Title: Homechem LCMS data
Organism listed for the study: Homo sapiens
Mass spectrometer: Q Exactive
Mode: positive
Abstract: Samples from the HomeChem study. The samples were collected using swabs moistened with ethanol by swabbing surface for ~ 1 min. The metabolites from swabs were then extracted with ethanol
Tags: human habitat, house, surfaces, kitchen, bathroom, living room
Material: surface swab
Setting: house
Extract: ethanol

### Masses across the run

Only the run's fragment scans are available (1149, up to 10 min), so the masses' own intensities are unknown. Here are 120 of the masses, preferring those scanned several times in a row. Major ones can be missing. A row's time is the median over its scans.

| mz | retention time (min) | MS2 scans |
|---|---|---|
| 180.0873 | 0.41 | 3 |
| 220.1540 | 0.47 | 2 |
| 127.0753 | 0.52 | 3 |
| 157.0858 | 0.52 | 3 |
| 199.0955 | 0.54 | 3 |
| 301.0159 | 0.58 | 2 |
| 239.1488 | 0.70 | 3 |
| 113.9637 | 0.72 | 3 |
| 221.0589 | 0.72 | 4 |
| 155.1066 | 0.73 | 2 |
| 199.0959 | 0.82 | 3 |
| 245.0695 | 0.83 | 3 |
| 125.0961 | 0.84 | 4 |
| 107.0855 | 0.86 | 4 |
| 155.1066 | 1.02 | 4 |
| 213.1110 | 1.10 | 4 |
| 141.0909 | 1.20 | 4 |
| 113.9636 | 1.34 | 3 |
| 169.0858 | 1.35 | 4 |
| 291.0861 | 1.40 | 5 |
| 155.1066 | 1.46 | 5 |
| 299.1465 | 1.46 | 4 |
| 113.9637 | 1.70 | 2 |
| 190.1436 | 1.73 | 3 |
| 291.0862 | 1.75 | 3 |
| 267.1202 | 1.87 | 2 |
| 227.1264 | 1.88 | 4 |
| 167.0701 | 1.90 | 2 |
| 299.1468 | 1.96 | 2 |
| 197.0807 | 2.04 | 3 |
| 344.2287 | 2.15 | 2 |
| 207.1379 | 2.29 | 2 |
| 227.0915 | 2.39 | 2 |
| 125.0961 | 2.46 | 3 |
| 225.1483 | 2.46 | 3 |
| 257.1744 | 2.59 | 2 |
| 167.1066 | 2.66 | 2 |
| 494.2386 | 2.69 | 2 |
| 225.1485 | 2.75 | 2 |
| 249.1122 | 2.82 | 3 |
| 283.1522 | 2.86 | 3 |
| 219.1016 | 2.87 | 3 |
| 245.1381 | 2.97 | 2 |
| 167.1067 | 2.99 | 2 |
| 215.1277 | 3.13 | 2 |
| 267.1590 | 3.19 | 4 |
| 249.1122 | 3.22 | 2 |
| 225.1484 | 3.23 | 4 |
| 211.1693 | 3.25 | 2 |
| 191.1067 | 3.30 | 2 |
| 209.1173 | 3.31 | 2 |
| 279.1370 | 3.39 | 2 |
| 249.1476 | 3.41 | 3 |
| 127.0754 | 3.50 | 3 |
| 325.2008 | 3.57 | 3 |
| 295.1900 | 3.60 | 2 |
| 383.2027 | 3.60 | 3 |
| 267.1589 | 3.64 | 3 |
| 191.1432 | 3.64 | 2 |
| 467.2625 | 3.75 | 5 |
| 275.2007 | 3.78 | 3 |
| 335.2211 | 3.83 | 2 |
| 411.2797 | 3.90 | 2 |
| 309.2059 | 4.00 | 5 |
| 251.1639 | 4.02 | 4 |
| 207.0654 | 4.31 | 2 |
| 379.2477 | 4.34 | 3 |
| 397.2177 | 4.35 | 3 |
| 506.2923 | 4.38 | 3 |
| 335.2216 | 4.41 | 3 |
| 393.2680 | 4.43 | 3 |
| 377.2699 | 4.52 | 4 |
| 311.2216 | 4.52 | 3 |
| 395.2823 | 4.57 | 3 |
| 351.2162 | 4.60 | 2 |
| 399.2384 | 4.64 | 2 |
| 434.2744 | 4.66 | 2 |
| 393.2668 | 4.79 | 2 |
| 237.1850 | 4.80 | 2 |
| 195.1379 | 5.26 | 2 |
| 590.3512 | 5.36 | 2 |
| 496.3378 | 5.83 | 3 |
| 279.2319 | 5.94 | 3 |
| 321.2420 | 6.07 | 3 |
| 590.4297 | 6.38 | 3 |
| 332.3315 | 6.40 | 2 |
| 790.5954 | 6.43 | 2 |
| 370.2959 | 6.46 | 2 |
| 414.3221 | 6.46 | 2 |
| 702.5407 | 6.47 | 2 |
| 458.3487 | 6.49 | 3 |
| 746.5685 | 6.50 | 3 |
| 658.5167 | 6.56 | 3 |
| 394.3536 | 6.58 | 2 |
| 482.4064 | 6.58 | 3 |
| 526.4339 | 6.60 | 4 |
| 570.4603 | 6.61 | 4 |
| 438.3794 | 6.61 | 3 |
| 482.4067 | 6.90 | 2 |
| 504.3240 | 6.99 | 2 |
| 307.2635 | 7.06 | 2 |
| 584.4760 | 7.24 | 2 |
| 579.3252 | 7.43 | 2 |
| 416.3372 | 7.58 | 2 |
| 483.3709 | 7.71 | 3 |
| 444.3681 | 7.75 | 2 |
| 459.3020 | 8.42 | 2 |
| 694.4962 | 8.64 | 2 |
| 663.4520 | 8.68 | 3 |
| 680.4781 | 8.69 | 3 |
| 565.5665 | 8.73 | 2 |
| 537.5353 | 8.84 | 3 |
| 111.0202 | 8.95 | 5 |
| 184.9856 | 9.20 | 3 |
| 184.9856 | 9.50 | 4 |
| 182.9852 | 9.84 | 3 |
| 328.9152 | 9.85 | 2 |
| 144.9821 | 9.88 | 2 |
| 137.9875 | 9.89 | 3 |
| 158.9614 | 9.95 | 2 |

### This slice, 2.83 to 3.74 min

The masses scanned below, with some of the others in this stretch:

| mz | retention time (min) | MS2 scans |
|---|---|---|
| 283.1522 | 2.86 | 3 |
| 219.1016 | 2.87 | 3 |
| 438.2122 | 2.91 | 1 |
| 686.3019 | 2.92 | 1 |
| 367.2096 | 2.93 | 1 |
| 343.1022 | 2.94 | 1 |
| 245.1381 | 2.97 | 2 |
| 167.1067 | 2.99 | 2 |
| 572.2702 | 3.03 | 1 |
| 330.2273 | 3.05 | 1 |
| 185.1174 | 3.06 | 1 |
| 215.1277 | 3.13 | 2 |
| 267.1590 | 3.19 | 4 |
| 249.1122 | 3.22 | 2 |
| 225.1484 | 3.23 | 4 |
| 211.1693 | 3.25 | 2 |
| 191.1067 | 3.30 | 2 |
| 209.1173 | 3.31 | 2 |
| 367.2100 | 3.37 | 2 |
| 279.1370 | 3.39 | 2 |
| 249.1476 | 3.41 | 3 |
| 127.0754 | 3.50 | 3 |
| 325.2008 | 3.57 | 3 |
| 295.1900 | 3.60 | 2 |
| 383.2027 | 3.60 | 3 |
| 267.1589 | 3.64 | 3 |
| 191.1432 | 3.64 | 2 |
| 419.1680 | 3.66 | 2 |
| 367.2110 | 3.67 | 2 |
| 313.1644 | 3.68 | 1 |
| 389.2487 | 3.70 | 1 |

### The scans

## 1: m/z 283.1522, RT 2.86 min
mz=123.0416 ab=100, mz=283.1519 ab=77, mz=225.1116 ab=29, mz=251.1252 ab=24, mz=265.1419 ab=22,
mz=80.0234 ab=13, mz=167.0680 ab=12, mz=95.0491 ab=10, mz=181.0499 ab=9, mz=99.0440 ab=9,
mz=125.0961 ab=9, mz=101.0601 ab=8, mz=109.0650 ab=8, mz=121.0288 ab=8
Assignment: Mass differences fit H2O to 265.1419, CH4O to 251.1252. Low-mass fragments fit 125.0961 C8H13O+, 101.0601 C5H9O2+, 99.0440 C5H7O2+, 95.0491 C6H7O+. Ranked ion formulas (unconfirmed): C13H24NaO5+ 0.31.

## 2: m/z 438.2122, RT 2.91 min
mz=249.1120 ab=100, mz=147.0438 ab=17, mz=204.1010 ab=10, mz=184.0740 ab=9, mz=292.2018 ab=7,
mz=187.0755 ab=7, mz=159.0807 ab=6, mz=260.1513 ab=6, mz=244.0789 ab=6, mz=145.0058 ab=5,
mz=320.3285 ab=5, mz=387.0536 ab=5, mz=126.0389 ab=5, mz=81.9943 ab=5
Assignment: Likely Lyoniresinol, COc1cc(C2c3c(cc(OC)c(O)c3OC)CC(CO)C2CO)cc(OC)c1O (C22H28O8, [M+NH4]+).
Possible structures for C22H28O8 [M+NH4]+ (probability):
  Lyoniresinol, COc1cc(C2c3c(cc(OC)c(O)c3OC)CC(CO)C2CO)cc(OC)c1O (0.76)
  none of these (0.24)
Peaks:
  m/z 147.0438 C9H7O2+
  m/z 159.0807 C11H11O+
  m/z 187.0755 C12H11O2+
  m/z 204.1010 C12H14NO2+
  m/z 249.1120 C14H17O4+

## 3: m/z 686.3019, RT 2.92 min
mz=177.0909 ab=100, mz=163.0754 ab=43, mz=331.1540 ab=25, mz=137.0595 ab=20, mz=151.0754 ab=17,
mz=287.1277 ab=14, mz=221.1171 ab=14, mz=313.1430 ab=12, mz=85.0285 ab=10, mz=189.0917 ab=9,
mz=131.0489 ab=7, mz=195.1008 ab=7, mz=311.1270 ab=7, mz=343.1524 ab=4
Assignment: C32H48NO15+; most likely C32H44O15 as [M+NH4]+. No structure assigned.
Possible structures for C32H44O15 [M+NH4]+ (probability):
  COc1cc(C2Oc3c(OC)cc(CCCO)cc3C2COC2OC(COC3OC(C)C(O)C(O)C3O)C(O)C(O)C2O)ccc1O (0.18)
  COc1cc(C2Oc3c(OC)cc(CCCOC4OC(CO)C(O)C(O)C4O)cc3C2COC2OC(C)C(O)C(O)C2O)ccc1O (0.14)
  COc1cc(C2Oc3c(OC)cc(CCCO)cc3C2COC2OC(CO)C(O)C(O)C2O)ccc1OC1OC(C)C(O)C(O)C1O (in silico) (0.06)
  none of these (0.62)
Peaks:
  m/z 85.0285 C4H5O2+
  m/z 131.0489 C9H7O+
  m/z 137.0595 C8H9O2+
  m/z 151.0754 C9H11O2+
  m/z 163.0754 C10H11O2+
  m/z 177.0909 C11H13O2+
  m/z 189.0917 C12H13O2+
  m/z 195.1008 C11H15O3+
  m/z 221.1171 C13H17O3+
  m/z 287.1277 C17H19O4+
  m/z 311.1270 C19H19O4+
  m/z 313.1430 C19H21O4+
  m/z 331.1540 C19H23O5+

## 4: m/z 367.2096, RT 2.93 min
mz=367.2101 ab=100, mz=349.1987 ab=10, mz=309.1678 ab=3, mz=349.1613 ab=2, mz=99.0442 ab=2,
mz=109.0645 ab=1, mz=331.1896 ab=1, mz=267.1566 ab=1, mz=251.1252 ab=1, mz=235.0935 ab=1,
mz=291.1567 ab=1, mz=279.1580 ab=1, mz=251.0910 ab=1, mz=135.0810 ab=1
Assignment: C18H32NaO6+; most likely C18H32O6 as [M+Na]+. No structure assigned.
Peaks:
  m/z 99.0442 C5H7O2+
  m/z 109.0645 C7H9O+
  m/z 135.0810 C9H11O+
  m/z 235.0935 C11H16NaO4+
  m/z 251.1252 C12H20NaO4+
  m/z 267.1566 C13H24NaO4+
  m/z 279.1580 C16H23O4+
  m/z 291.1567 C15H24NaO4+ (loss of C3H8O2)
  m/z 309.1678 C15H26NaO5+ (loss of C3H6O)
  m/z 349.1987 C18H30NaO5+ (loss of H2O)
  m/z 367.2101 C18H32NaO6+ precursor

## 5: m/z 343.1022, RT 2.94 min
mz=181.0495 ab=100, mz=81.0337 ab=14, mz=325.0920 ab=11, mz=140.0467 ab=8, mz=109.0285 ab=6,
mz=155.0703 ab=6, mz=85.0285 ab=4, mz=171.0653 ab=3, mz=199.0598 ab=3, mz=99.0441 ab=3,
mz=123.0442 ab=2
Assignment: Tentatively COc1cc(C(=O)OCC2OC(O)C(O)C(O)C2O)cc(OC)c1O or a related isomer (C15H20O10, [M+H-H2O]+). Likely class: Tannins.
Peaks:
  m/z 81.0337 C5H5O+
  m/z 85.0285 C4H5O2+
  m/z 109.0285 C6H5O2+
  m/z 155.0703 C8H11O3+
  m/z 181.0495 C9H9O4+
  m/z 325.0920 C15H17O8+ (loss of H2O)

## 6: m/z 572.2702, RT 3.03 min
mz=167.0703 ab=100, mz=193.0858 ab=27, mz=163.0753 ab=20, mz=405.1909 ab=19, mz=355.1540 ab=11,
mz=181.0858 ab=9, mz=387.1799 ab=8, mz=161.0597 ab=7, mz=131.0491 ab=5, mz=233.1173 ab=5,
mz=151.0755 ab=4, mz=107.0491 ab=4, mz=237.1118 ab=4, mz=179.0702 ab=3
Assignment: Tentatively Ssioriside, COc1cc(CC(CO)C(COC2OCC(O)C(O)C2O)Cc2cc(OC)c(O)c(OC)c2)cc(OC)c1O or a related isomer (C27H38O12, [M+NH4]+). Likely class: Lignan glycosides.
Peaks:
  m/z 131.0491 C9H7O+
  m/z 161.0597 C10H9O2+
  m/z 163.0753 C10H11O2+
  m/z 167.0703 C9H11O3+
  m/z 181.0858 C10H13O3+
  m/z 193.0858 C11H13O3+
  m/z 233.1173 C14H17O3+
  m/z 405.1909 C22H29O7+

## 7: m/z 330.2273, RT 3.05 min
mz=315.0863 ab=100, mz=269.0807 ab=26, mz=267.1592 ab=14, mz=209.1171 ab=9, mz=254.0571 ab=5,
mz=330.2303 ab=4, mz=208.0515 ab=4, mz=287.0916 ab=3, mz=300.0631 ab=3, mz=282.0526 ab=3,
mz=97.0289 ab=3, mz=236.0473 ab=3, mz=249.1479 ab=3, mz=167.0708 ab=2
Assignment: The ion is C17H32NO5+. A better scan would help confirm this. Some main peaks are unassigned, so the spectrum may be mixed.

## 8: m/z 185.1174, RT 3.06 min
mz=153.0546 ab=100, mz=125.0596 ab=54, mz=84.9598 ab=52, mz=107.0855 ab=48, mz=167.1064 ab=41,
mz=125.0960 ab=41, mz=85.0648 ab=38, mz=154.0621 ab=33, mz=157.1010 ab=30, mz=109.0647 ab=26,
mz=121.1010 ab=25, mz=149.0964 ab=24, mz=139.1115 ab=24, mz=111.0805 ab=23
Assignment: C10H17O3+; most likely C10H16O3 as [M+H]+. No structure assigned.
Peaks:
  m/z 85.0648 C5H9O+
  m/z 107.0855 C8H11+ (loss of C2H6O3)
  m/z 109.0647 C7H9O+ (loss of C3H8O2)
  m/z 111.0805 C7H11O+ (loss of C3H6O2)
  m/z 121.1010 C9H13+ (loss of CH2O2 + H2O)
  m/z 125.0596 C7H9O2+ (loss of C3H8O)
  m/z 125.0960 C8H13O+ (loss of C2H4O2)
  m/z 139.1115 C9H15O+ (loss of CH2O2)
  m/z 149.0964 C10H13O+ (loss of 2 H2O)
  m/z 167.1064 C10H15O2+ (loss of H2O)

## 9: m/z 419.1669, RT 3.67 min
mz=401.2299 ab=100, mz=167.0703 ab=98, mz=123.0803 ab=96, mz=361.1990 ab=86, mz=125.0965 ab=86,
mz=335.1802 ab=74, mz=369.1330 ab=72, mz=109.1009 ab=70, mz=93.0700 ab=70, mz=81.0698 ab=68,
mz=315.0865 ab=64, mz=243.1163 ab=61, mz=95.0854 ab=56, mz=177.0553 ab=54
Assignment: Ion formula probably C20H28NaO8+. A better scan would help confirm this.
Peaks:
  m/z 81.0698 C6H9+
  m/z 93.0700 C7H9+
  m/z 95.0854 C7H11+
  m/z 109.1009 C8H13+
  m/z 123.0803 C8H11O+
  m/z 125.0965 C8H13O+
  m/z 167.0703 C9H11O3+
  m/z 177.0553 C10H9O3+
  m/z 243.1163 C19H15+

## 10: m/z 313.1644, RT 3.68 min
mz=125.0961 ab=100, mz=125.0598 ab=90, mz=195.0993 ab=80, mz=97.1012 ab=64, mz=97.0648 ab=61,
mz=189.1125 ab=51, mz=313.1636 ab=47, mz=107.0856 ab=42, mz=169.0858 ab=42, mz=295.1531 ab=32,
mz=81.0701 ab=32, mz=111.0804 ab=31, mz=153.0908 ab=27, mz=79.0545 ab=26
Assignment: C16H25O6+; most likely C16H24O6 as [M+H]+. No structure assigned.
Peaks:
  m/z 79.0545 C6H7+
  m/z 81.0701 C6H9+
  m/z 97.0648 C6H9O+
  m/z 97.1012 C7H13+
  m/z 107.0856 C8H11+
  m/z 111.0804 C7H11O+
  m/z 125.0598 C7H9O2+
  m/z 125.0961 C8H13O+
  m/z 153.0908 C9H13O2+
  m/z 169.0858 C9H13O3+
  m/z 189.1125 C9H17O4+
  m/z 295.1531 C16H23O5+ (loss of H2O)
  m/z 313.1636 C16H25O6+ precursor

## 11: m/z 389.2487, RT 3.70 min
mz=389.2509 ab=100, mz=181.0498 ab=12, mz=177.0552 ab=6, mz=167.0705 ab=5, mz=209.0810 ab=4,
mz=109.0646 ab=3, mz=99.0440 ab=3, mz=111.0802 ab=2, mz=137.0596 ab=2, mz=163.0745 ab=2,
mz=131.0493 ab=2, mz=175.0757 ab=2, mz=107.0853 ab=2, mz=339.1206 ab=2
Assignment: Low-mass fragments fit 111.0802 C7H11O+, 109.0646 C7H9O+, 107.0853 C8H11+, 99.0440 C5H7O2+.

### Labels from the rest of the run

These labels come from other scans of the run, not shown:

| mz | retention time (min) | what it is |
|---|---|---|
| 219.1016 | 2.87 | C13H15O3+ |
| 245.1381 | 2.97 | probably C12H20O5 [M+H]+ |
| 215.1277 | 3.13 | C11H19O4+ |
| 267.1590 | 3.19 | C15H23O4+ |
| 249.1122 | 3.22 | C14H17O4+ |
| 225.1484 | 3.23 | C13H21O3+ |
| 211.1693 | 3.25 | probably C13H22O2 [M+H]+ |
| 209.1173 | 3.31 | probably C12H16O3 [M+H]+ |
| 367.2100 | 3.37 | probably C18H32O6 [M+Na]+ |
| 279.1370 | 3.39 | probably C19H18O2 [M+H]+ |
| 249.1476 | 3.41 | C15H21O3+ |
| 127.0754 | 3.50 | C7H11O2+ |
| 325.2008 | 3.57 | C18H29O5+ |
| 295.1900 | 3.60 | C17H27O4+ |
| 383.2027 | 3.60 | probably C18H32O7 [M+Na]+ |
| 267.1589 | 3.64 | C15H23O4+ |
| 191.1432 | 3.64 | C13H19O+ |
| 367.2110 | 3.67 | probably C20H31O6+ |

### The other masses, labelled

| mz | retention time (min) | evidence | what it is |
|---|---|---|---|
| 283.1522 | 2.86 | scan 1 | unknown |
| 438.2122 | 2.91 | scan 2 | likely Lyoniresinol, C22H28O8 [M+NH4]+ |
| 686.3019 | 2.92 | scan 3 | probably C32H44O15 [M+NH4]+ |
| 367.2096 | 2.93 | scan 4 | probably C18H32O6 [M+Na]+ |
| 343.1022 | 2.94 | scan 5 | tentatively COc1cc(C(=O)OCC2OC(O)C(O)C(O)C2O)cc(OC)c1O or an isomer, C15H20O10 [M+H-H2O]+ |
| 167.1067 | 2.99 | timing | probably [M+H-H2O]+ of the molecule that gives 185.1174 (C10H16O3) |
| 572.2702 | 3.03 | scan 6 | tentatively Ssioriside or an isomer, C27H38O12 [M+NH4]+ |
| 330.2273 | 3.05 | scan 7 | probably C17H32NO5+ (the spectrum may be mixed) |
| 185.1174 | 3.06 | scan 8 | probably C10H16O3 [M+H]+ |
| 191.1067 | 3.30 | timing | probably [M+H-H2O]+ of the molecule that gives 209.1173 (C12H16O3) |
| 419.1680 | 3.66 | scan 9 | tentatively C20H28NaO8+ |
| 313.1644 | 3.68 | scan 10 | probably C16H24O6 [M+H]+ |
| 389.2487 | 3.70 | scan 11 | unknown |

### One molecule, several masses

- At 3.06 min, 2 masses probably come from one molecule, C10H16O3: 185.1174 [M+H]+ and 167.1067 [M+H-H2O]+.
- At 3.31 min, 2 masses probably come from one molecule, C12H16O3: 209.1173 [M+H]+ and 191.1067 [M+H-H2O]+.